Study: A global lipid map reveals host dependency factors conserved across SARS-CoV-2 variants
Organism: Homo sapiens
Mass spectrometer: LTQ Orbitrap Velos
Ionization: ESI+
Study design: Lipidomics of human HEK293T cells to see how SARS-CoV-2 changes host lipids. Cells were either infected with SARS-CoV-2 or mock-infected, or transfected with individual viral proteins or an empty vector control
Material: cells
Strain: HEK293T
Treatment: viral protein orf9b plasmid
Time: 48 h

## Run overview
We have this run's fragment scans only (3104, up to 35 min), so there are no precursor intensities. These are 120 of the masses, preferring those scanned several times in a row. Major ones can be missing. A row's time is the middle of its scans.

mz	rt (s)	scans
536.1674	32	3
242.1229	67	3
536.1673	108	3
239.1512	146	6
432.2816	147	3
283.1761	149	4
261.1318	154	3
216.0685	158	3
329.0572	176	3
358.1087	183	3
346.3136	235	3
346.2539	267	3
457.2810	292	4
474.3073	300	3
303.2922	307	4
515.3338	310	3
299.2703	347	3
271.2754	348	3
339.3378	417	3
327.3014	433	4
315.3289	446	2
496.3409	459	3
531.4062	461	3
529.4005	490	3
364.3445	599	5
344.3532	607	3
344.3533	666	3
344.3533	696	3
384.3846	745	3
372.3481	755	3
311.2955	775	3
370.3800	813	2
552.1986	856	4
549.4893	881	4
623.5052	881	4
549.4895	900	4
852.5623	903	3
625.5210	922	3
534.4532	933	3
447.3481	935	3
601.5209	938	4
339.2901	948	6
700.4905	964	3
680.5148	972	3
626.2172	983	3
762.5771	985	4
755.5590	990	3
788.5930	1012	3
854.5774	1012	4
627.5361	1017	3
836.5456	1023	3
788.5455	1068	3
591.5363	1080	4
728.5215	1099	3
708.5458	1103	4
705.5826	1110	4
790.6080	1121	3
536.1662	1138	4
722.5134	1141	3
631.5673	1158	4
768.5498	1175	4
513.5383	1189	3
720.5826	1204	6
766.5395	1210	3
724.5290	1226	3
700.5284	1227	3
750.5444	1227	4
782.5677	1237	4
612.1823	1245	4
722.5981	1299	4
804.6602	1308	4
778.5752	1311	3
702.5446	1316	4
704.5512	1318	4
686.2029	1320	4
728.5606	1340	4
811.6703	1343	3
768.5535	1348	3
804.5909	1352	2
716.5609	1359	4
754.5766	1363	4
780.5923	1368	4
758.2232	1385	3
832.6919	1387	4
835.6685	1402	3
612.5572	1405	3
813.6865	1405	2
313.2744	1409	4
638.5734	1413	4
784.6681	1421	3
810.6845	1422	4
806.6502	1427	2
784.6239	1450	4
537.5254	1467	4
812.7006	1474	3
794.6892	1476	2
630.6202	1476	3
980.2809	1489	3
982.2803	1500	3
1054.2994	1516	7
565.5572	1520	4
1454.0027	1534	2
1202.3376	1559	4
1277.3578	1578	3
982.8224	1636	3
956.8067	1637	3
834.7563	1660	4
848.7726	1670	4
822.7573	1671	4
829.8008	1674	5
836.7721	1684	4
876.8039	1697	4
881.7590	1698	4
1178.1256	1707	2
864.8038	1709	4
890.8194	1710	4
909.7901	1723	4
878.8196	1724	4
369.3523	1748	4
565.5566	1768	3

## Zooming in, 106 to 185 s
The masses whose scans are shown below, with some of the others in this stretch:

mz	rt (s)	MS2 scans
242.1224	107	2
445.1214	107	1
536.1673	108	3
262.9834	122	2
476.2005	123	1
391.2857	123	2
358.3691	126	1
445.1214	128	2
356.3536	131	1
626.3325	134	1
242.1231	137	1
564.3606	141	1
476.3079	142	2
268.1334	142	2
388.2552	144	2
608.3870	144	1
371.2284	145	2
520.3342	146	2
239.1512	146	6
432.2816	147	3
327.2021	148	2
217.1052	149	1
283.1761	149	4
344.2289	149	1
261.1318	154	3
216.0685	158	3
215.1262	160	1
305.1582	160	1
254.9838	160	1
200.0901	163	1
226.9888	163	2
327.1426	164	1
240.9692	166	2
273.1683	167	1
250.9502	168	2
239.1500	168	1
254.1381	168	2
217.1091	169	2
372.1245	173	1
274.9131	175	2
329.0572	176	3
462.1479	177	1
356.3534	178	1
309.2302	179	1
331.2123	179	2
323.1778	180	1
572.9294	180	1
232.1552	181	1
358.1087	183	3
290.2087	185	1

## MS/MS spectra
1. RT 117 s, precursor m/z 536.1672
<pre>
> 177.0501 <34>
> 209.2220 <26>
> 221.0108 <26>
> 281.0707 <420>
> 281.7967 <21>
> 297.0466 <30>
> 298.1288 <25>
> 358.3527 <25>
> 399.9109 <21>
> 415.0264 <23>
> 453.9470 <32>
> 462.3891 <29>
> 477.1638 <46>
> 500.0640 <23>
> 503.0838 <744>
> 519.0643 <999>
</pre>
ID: Reads as siloxane background ion. This scan alone may not settle the call. Estimated probability 0.93.

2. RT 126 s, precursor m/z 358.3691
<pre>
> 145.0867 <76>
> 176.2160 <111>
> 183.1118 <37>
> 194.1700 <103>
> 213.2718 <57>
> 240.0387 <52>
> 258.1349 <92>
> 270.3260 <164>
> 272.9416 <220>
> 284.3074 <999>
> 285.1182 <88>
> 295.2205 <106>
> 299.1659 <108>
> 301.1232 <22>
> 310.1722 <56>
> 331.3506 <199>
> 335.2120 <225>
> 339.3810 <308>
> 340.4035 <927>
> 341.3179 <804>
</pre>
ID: [M+NH4]+ of C22H44O2; a weak lead is Butyl stearate, CCCCCCCCCCCCCCCCCC(=O)OCCCC or something close to it. Much of the strong signal is not assigned to this ion.

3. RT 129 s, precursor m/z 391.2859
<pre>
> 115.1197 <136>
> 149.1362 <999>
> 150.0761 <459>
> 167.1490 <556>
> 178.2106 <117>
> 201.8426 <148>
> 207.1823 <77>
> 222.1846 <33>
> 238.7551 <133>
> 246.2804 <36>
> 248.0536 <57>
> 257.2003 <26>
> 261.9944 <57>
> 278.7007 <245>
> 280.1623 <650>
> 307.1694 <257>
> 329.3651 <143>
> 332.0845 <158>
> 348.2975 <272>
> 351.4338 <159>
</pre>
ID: Tentative composition C24H39O4+. This scan alone may not settle the call. Much of the strong signal is not assigned to this ion.

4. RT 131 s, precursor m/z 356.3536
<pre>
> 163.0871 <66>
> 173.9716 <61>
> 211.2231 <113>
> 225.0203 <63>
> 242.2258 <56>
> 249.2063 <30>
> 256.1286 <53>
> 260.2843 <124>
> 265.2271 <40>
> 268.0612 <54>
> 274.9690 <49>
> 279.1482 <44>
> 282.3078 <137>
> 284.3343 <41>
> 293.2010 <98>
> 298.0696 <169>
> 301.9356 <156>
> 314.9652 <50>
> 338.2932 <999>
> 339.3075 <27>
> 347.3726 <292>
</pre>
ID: Tentative composition C22H46NO2+. This scan alone may not settle the call. Much of the strong signal is not assigned to this ion.

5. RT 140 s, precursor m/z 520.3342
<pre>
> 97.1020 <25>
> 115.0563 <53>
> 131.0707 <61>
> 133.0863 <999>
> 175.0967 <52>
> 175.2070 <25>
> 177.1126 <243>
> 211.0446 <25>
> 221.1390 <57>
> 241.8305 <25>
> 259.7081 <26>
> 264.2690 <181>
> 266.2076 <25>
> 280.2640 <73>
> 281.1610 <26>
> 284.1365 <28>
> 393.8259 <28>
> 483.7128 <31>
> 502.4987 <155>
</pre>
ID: Likely undecaethylene glycol, OCCOCCOCCOCCOCCOCCOCCOCCOCCOCCOCCO (C22H46O12, [M+NH4]+). Estimated probability 0.83.
Structure candidates for C22H46O12 [M+NH4]+, most likely first:
  undecaethylene glycol, OCCOCCOCCOCCOCCOCCOCCOCCOCCOCCOCCO: 0.83
  none of these: 0.17
Peak assignments:
  280.2640 = C18H34NO+
  264.2690 = C18H34N+
  221.1390 = C10H21O5+
  177.1126 = C8H17O4+
  175.0967 = C8H15O4+
  133.0863 = C6H13O3+
  131.0707 = C6H11O3+

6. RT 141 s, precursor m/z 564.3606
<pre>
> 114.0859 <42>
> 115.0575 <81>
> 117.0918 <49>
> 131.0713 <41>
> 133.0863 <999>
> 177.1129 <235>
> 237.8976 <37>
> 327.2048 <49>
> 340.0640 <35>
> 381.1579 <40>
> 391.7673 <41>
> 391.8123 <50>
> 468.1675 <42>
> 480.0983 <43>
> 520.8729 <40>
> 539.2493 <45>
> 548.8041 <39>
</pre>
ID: Likely dodecaethylene glycol, OCCOCCOCCOCCOCCOCCOCCOCCOCCOCCOCCOCCO (C24H50O13, [M+NH4]+). This scan alone may not settle the call. Estimated probability 0.72.
Structure candidates for C24H50O13 [M+NH4]+, most likely first:
  dodecaethylene glycol, OCCOCCOCCOCCOCCOCCOCCOCCOCCOCCOCCOCCO: 0.72
  OCCOCCOCCOCCOCCOCCCCOCCOCCOCCOCCOCCOO: 0.03
  none of these: 0.25
Peak assignments:
  177.1129 = C8H17O4+
  133.0863 = C6H13O3+
  131.0713 = C6H11O3+
  117.0918 = C6H13O2+

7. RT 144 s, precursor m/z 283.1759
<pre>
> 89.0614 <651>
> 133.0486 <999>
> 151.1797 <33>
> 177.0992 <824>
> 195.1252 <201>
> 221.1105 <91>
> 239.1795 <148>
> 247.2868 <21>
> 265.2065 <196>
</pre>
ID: Tentative composition C12H27O7+. Much of the strong signal is not assigned to this ion.

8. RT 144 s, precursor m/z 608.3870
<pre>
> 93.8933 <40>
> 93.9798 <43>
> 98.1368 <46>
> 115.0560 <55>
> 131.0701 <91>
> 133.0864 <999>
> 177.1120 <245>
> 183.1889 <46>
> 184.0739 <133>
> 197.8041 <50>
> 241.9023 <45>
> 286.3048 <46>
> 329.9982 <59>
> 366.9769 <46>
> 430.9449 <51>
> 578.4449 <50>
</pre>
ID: Likely HO-PEG13-OH, OCCOCCOCCOCCOCCOCCOCCOCCOCCOCCOCCOCCOCCO (C26H54O14, [M+NH4]+). This scan alone may not settle the call. Estimated probability 0.73.
Structure candidates for C26H54O14 [M+NH4]+, most likely first:
  HO-PEG13-OH, OCCOCCOCCOCCOCCOCCOCCOCCOCCOCCOCCOCCOCCO: 0.73
  none of these: 0.27
Peak assignments:
  177.1120 = C8H17O4+
  133.0864 = C6H13O3+
  131.0701 = C6H11O3+

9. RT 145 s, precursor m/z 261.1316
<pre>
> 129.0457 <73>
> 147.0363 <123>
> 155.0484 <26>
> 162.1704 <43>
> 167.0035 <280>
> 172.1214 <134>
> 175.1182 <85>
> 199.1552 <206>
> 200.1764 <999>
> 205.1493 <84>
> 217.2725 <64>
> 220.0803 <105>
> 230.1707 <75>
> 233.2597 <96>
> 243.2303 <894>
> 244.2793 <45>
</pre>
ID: Ion formula C10H22NaO6+; adduct and structure open. This ion alone may not settle the call. Much of the strong signal is not assigned to this ion.

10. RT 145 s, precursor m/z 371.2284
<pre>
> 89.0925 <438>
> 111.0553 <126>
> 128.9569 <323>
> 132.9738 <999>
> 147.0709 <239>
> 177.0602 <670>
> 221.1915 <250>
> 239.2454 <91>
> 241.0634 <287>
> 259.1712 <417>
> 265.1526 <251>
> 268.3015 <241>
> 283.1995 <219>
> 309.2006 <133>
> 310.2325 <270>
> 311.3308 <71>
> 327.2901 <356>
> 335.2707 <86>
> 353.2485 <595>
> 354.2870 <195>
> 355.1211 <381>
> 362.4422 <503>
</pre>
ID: Tentative composition C16H35O9+. This scan alone may not settle the call. Much of the strong signal is not assigned to this ion.

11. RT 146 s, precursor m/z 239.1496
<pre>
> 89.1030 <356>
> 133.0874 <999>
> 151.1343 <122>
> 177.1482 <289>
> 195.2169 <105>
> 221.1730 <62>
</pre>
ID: Ion formula C10H23O6+; adduct and structure open. This scan alone may not settle the call.

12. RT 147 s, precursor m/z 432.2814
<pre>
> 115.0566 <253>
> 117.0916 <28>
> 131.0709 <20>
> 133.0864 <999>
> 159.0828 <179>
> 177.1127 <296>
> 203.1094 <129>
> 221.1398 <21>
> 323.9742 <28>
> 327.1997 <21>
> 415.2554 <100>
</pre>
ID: Likely Nonaethylene glycol, OCCOCCOCCOCCOCCOCCOCCOCCOCCO (C18H38O10, [M+NH4]+). Estimated probability 0.79. Class: Organooxygen compounds.
Structure candidates for C18H38O10 [M+NH4]+, most likely first:
  Nonaethylene glycol, OCCOCCOCCOCCOCCOCCOCCOCCOCCO: 0.79
  none of these: 0.21
Peak assignments:
  415.2554 = C18H39O10+ (loss of NH3)
  177.1127 = C8H17O4+
  133.0864 = C6H13O3+

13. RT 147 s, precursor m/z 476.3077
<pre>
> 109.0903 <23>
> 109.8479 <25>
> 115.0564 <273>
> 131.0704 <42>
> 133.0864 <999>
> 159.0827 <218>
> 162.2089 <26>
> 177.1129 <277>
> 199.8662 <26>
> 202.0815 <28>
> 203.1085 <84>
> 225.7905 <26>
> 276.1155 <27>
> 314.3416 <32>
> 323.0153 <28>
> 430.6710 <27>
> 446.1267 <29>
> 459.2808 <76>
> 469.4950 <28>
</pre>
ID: Likely decaethylene glycol, OCCOCCOCCOCCOCCOCCOCCOCCOCCOCCO (C20H42O11, [M+NH4]+). This scan alone may not settle the call. Estimated probability 0.72.
Structure candidates for C20H42O11 [M+NH4]+, most likely first:
  decaethylene glycol, OCCOCCOCCOCCOCCOCCOCCOCCOCCOCCO: 0.72
  none of these: 0.28
Peak assignments:
  459.2808 = C20H43O11+ (loss of NH3)
  177.1129 = C8H17O4+
  133.0864 = C6H13O3+
  131.0704 = C6H11O3+

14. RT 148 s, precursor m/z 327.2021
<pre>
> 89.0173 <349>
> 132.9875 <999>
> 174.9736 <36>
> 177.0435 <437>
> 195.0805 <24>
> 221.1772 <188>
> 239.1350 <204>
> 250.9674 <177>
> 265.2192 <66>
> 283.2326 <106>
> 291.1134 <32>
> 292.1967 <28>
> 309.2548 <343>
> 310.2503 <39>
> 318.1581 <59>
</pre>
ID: Ion formula C14H31O8+; adduct and structure open. This scan alone may not settle the call. Much of the strong signal is not assigned to this ion.

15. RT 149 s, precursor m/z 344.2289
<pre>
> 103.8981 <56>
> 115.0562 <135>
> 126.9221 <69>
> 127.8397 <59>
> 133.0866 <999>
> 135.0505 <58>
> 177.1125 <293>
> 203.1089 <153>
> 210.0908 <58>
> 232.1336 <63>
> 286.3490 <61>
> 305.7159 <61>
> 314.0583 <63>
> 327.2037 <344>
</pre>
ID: Likely heptaethylene glycol, OCCOCCOCCOCCOCCOCCOCCO (C14H30O8, [M+NH4]+). This scan alone may not settle the call. Estimated probability 0.88.
Structure candidates for C14H30O8 [M+NH4]+, most likely first:
  heptaethylene glycol, OCCOCCOCCOCCOCCOCCOCCO: 0.88
  none of these: 0.12
Peak assignments:
  177.1125 = C8H17O4+
  133.0866 = C6H13O3+

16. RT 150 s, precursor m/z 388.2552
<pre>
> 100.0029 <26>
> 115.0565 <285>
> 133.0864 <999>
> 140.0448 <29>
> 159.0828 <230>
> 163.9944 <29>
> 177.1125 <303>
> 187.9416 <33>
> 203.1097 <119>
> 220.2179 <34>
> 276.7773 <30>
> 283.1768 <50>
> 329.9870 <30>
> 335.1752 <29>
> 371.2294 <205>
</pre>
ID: Likely Octaethylene glycol, OCCOCCOCCOCCOCCOCCOCCOCCO (C16H34O9, [M+NH4]+). This scan alone may not settle the call. Estimated probability 0.72.
Structure candidates for C16H34O9 [M+NH4]+, most likely first:
  Octaethylene glycol, OCCOCCOCCOCCOCCOCCOCCOCCO: 0.72
  none of these: 0.28
Peak assignments:
  371.2294 = C16H35O9+ (loss of NH3)
  283.1768 = C12H27O7+
  177.1125 = C8H17O4+
  133.0864 = C6H13O3+

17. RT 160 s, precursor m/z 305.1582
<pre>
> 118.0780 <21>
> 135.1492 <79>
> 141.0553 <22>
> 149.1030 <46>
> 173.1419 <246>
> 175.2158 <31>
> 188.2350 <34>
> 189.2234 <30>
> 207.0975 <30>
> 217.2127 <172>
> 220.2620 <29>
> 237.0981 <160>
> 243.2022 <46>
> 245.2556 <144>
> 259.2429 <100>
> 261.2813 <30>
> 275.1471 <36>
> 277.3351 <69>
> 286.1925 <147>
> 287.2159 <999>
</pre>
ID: Tentative composition C12H26NaO7+. This ion alone may not settle the call. Much of the strong signal is not assigned to this ion.

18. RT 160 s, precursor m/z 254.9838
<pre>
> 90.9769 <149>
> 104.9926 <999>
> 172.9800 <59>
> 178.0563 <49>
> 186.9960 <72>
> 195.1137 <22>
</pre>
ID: Likely salt cluster ion: C5H7O6Na4+. Estimated probability 0.97.

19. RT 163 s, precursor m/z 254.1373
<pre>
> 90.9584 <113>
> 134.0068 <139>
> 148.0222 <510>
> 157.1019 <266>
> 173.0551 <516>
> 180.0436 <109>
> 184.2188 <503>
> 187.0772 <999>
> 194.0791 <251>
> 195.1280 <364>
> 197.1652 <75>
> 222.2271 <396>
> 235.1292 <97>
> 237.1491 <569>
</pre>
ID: Tentative composition C11H21NNaO4+. This ion alone may not settle the call. Much of the strong signal is not assigned to this ion.

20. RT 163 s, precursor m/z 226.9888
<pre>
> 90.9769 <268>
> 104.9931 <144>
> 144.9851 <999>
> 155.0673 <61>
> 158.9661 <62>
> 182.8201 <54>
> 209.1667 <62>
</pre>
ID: Reads as inorganic or metal-containing ion. Estimated probability 0.80.

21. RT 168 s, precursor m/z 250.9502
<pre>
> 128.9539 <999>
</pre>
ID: Reads as inorganic or metal-containing ion. Estimated probability 0.65.

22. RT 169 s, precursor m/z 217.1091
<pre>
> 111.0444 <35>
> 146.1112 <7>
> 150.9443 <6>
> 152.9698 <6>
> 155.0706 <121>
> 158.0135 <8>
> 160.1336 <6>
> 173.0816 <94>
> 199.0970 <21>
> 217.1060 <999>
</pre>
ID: Low-mass fragments fit 173.0816 C8H13O4+, 155.0706 C8H11O3+, 111.0444 C6H7O2+.

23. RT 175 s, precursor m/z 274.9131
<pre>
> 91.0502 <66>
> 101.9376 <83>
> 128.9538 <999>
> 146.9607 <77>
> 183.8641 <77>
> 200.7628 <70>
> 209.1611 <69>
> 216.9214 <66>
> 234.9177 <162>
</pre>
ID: Reads as inorganic or metal-containing ion. Estimated probability 0.65.

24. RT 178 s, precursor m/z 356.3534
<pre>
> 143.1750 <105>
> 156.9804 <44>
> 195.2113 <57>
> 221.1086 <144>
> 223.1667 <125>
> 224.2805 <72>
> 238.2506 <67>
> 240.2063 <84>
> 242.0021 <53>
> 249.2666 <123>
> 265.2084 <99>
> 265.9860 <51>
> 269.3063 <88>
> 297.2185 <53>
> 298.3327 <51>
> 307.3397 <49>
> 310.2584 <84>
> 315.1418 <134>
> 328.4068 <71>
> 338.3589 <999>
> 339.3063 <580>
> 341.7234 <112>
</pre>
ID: Tentative composition C22H46NO2+. Much of the strong signal is not assigned to this ion.

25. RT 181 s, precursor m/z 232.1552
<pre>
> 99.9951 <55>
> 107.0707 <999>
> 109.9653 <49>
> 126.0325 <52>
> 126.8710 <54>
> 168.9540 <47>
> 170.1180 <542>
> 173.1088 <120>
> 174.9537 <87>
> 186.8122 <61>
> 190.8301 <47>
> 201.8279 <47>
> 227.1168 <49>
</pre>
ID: Ion formula C11H22NO4+; adduct and structure open. This scan alone may not settle the call. Estimated probability 0.94.
Peak assignments:
  170.1180 = C9H16NO2+ (loss of C2H6O2)
  107.0707 = C4H11O3+

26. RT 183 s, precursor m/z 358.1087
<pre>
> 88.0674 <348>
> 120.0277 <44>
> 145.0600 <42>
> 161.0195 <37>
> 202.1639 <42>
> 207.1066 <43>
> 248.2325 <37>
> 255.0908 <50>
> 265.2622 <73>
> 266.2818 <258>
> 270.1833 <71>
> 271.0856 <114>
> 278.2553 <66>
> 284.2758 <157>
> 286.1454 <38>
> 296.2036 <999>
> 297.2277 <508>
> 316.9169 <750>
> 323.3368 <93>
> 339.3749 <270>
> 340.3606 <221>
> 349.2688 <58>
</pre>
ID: Tentative composition C16H22Cl2N3O2+. This scan alone may not settle the call. Much of the strong signal is not assigned to this ion.

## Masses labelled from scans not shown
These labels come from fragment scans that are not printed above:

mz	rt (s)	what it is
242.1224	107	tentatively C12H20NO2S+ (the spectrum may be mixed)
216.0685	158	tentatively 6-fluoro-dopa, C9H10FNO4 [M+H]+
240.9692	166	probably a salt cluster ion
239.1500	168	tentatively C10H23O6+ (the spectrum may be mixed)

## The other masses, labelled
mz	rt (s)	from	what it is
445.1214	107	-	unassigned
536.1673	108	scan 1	probably a siloxane background ion
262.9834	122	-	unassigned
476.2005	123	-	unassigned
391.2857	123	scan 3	tentatively C24H39O4+ (the spectrum may be mixed)
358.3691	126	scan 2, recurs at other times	tentatively Butyl stearate or an isomer, C22H44O2 [M+NH4]+ (the spectrum may be mixed) (perhaps background, or a peak's tail)
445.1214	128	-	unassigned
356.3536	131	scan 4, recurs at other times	tentatively C22H46NO2+ (the spectrum may be mixed) (perhaps background, or a peak's tail)
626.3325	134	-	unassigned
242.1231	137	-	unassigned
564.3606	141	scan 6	likely dodecaethylene glycol, C24H50O13 [M+NH4]+, usually a lab contaminant
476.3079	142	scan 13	likely decaethylene glycol, C20H42O11 [M+NH4]+, usually a lab contaminant
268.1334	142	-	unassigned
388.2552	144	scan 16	likely Octaethylene glycol, C16H34O9 [M+NH4]+, usually a lab contaminant
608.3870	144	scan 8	likely HO-PEG13-OH, C26H54O14 [M+NH4]+, usually a lab contaminant
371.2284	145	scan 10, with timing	probably [M+H]+ of the molecule that gives 388.2552 (likely Octaethylene glycol), usually a lab contaminant
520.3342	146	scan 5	likely undecaethylene glycol, C22H46O12 [M+NH4]+, usually a lab contaminant
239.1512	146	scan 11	probably C10H23O6+
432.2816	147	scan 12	likely Nonaethylene glycol, C18H38O10 [M+NH4]+, usually a lab contaminant
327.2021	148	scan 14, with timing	probably [M+H]+ of the molecule that gives 344.2289 (likely heptaethylene glycol), usually a lab contaminant
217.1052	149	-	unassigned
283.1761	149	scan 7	tentatively C12H27O7+ (the spectrum may be mixed)
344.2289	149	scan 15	likely heptaethylene glycol, C14H30O8 [M+NH4]+, usually a lab contaminant
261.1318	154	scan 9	probably C10H22NaO6+ (the spectrum may be mixed)
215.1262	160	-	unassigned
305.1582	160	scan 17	tentatively C12H26NaO7+ (the spectrum may be mixed)
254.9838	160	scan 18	probably a salt cluster ion
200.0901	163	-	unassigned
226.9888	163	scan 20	probably an inorganic or metal-containing ion
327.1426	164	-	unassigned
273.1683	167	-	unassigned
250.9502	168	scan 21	probably an inorganic or metal-containing ion
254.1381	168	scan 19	tentatively C11H21NNaO4+ (the spectrum may be mixed)
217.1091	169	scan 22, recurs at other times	unassigned (perhaps background, or a peak's tail)
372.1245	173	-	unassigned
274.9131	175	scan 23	probably an inorganic or metal-containing ion
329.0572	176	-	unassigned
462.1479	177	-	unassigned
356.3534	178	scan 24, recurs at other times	tentatively C22H46NO2+ (the spectrum may be mixed) (perhaps background, or a peak's tail)
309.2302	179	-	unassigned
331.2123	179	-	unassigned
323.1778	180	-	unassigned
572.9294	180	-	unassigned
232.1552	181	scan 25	probably C11H22NO4+
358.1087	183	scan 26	tentatively C16H22Cl2N3O2+ (the spectrum may be mixed)
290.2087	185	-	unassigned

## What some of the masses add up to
- At 144 s, 2 masses probably come from one molecule, likely Octaethylene glycol (C16H34O9), usually a lab contaminant: 388.2552 [M+NH4]+ and 371.2284 [M+H]+.
- At 149 s, 2 masses probably come from one molecule, likely heptaethylene glycol (C14H30O8), usually a lab contaminant: 344.2289 [M+NH4]+ and 327.2021 [M+H]+.